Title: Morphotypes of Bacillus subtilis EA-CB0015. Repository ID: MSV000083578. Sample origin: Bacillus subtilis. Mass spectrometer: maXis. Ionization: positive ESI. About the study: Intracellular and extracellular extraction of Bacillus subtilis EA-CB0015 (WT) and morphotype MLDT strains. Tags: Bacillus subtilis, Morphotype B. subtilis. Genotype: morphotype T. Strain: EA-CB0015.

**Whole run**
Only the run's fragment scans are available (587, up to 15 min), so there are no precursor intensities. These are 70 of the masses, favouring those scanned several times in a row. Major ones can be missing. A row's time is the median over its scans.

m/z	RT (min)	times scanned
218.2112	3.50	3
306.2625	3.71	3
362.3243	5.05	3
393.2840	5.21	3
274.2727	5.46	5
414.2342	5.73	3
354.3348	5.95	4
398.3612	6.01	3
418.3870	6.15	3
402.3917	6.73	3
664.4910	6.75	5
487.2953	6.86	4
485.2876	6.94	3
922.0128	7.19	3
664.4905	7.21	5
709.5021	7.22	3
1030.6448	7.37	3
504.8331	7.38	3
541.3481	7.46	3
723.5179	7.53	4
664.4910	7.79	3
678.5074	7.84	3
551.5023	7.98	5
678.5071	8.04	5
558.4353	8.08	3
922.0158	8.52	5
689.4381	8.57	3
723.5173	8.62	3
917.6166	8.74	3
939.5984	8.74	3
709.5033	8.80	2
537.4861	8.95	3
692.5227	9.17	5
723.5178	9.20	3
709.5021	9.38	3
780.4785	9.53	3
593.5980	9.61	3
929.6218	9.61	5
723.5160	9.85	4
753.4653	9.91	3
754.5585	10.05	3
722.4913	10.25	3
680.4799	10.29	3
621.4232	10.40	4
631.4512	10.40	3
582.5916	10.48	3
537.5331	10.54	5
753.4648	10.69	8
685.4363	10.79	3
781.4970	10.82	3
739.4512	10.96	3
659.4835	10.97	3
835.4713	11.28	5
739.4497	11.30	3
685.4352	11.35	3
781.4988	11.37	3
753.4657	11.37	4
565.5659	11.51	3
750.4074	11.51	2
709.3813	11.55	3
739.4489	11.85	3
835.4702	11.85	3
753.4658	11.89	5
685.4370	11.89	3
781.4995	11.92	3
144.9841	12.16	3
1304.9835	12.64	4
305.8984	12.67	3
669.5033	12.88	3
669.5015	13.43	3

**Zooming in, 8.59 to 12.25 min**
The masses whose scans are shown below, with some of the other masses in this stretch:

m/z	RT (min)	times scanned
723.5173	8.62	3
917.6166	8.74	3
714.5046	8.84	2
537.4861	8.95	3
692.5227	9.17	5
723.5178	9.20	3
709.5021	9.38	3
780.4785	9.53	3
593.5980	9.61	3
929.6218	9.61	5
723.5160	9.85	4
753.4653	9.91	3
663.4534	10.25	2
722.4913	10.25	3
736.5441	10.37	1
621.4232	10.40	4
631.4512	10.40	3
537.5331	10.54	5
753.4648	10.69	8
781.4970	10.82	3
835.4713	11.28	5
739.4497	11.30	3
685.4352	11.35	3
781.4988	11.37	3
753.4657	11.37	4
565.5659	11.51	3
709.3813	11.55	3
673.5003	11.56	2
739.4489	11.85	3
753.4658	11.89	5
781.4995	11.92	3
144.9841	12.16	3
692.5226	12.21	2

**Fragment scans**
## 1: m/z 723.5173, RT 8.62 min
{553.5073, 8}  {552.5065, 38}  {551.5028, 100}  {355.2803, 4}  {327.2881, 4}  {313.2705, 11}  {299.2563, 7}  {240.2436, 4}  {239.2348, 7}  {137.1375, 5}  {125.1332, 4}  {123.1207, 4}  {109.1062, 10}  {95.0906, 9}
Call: Ion formula probably C38H76O10P+.

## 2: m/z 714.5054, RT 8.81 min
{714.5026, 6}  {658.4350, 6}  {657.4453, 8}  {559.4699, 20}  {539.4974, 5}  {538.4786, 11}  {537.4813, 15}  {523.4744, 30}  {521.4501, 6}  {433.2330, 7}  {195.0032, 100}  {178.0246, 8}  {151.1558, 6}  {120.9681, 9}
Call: Mass differences fit C6H8O6 to 538.4786. Candidate ion formulas, none certain: C37H74NNaO8P+ 0.30.

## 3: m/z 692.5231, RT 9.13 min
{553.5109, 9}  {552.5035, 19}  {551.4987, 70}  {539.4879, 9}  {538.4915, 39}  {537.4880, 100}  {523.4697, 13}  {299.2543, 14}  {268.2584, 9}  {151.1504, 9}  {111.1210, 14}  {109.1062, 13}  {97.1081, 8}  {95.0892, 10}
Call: Fragments are those of a phosphatidylethanolamine. Mass fits PE 32:0, C37H74NO8P, as [M+H]+. Only the total of carbons and double bonds is known.

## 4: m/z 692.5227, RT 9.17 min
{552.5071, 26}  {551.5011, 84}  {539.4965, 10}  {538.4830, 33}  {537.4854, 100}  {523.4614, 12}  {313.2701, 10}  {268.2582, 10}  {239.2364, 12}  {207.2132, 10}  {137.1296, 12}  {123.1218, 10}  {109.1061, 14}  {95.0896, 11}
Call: phosphatidylethanolamine; PE 32:0; C37H74NO8P; [M+H]+. Only the total of carbons and double bonds is known.

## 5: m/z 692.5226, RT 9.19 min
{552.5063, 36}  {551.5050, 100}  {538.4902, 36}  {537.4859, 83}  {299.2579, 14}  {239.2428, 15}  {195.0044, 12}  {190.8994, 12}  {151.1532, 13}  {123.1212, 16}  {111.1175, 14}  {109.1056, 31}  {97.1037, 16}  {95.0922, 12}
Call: PE 32:0, C37H74NO8P, [M+H]+; phosphatidylethanolamine by its class-specific fragments.

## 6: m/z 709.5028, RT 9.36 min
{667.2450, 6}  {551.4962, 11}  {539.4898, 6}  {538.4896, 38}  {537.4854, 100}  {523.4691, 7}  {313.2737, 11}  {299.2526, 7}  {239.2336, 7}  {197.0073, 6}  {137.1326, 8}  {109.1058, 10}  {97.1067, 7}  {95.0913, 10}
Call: C37H74O10P+; most likely C37H73O10P as [M+H]+. No structure assigned. Estimated probability 0.93. Class: Glycerophospholipids.

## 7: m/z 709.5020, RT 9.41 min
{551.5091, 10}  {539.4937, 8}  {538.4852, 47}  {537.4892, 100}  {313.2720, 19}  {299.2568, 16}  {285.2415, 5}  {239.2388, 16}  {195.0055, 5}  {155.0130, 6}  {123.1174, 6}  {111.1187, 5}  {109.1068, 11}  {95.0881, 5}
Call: Fragments: 537.4892 C34H65O4+, 313.2720 C19H37O3+. C37H74O10P+; most likely C37H73O10P as [M+H]+. No structure assigned. Estimated probability 0.93. Class: Glycerophospholipids.

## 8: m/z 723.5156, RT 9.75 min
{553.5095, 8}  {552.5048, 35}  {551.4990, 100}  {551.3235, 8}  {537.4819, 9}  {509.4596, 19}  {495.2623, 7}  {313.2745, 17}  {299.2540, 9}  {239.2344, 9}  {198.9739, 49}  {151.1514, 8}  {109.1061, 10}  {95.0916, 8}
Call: Fragment formulas: 509.4596 C32H61O4+, 313.2745 C19H37O3+. C38H76O10P+; most likely C38H75O10P as [M+H]+. No structure assigned. Estimated probability 1.00. Class: Glycerophospholipids.

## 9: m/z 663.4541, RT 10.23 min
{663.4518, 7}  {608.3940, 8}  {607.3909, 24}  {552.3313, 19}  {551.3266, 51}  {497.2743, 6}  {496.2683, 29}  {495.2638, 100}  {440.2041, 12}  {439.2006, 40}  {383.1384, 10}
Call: Assigned product ions: 607.3909 C38H56O4P+, 551.3266 C34H48O4P+, 495.2638 C30H40O4P+, 439.2006 C26H32O4P+. Neutral formula C42H63O4P ([M+H]+); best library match Tris(2,4-di-tert-butylphenyl)phosphate, SMILES CC(C)(C)c1ccc(OP(=O)(Oc2ccc(C(C)(C)C)cc2C(C)(C)C)Oc2ccc(C(C)(C)C)cc2C(C)(C)C)c(C(C)(C)C)c1. Stereochemistry is not determined. Belongs to Organic acids and derivatives > Organic phosphoric acids and derivatives.

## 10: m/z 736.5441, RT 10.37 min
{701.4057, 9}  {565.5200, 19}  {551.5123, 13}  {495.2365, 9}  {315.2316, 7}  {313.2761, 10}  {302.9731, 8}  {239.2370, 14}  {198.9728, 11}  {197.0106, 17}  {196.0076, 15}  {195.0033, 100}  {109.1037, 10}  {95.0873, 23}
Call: Ion formula probably C39H79NO9P+. Much of the strong signal is not assigned to this ion.

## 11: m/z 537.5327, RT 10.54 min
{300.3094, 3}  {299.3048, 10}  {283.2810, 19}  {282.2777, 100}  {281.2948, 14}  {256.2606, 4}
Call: [M+H]+ of C34H68N2O2; a weak lead is N-[2-(hexadecanoylamino)ethyl]hexadecanamide, CCCCCCCCCCCCCCCC(=O)NCCNC(=O)CCCCCCCCCCCCCCC or something close to it. Estimated probability 0.68. Class: Fatty Acyls.

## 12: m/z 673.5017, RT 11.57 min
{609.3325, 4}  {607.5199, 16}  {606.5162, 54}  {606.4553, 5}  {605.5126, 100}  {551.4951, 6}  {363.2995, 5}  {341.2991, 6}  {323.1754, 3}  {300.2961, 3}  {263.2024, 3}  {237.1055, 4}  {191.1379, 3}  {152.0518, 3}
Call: Likely inorganic or metal-containing ion. This scan alone may not settle the call. Estimated probability 0.78.

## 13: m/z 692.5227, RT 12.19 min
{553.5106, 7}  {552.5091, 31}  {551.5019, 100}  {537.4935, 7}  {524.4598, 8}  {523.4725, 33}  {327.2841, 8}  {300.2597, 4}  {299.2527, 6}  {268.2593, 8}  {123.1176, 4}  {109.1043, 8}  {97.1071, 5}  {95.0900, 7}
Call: [M+H]+ of PE 32:0, C37H74NO8P (rule-based lipid annotation). Sum composition; the individual chains are not resolved.

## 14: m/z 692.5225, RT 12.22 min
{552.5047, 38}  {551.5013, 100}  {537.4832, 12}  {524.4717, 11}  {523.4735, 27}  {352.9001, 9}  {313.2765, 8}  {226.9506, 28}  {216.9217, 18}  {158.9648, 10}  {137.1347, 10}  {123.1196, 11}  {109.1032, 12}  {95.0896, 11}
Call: Assigned product ions: 524.4717 C32H62NO4+, 523.4735 C33H63O4+, 313.2765 C19H37O3+. PE 32:0, C37H74NO8P, [M+H]+; phosphatidylethanolamine by its class-specific fragments. Only the total of carbons and double bonds is known.

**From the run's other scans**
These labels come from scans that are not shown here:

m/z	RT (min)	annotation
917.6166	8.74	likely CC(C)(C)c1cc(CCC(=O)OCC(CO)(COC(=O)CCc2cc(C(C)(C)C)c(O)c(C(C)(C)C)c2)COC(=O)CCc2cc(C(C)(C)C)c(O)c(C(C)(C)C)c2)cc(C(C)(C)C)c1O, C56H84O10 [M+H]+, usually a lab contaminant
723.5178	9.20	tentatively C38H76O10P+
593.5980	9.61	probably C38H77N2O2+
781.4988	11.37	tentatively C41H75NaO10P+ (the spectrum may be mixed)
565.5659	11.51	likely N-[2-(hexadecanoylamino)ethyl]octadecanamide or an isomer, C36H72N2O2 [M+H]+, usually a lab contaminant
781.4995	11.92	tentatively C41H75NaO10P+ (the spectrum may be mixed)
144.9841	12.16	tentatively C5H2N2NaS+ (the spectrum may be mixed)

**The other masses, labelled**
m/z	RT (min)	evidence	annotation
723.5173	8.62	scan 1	tentatively C38H76O10P+
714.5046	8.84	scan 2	unknown
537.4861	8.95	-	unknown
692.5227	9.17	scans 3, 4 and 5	PE 32:0, C37H74NO8P [M+H]+
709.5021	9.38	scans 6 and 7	probably C37H73O10P [M+H]+
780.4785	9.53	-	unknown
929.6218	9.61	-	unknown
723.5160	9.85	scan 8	probably C38H75O10P [M+H]+
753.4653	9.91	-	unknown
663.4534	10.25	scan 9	putatively Tris(2,4-di-tert-butylphenyl)phosphate, C42H63O4P [M+H]+, usually a lab contaminant
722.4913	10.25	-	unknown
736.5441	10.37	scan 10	tentatively C39H79NO9P+ (the spectrum may be mixed)
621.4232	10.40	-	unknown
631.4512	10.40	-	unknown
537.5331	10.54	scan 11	tentatively N-[2-(hexadecanoylamino)ethyl]hexadecanamide or an isomer, C34H68N2O2 [M+H]+, usually a lab contaminant
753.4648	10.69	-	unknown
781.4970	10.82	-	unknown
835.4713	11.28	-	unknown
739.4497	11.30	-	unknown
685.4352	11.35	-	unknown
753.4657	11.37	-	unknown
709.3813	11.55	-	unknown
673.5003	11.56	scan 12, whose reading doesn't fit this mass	unknown
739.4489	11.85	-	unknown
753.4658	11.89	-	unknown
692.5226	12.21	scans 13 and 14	PE 32:0, C37H74NO8P [M+H]+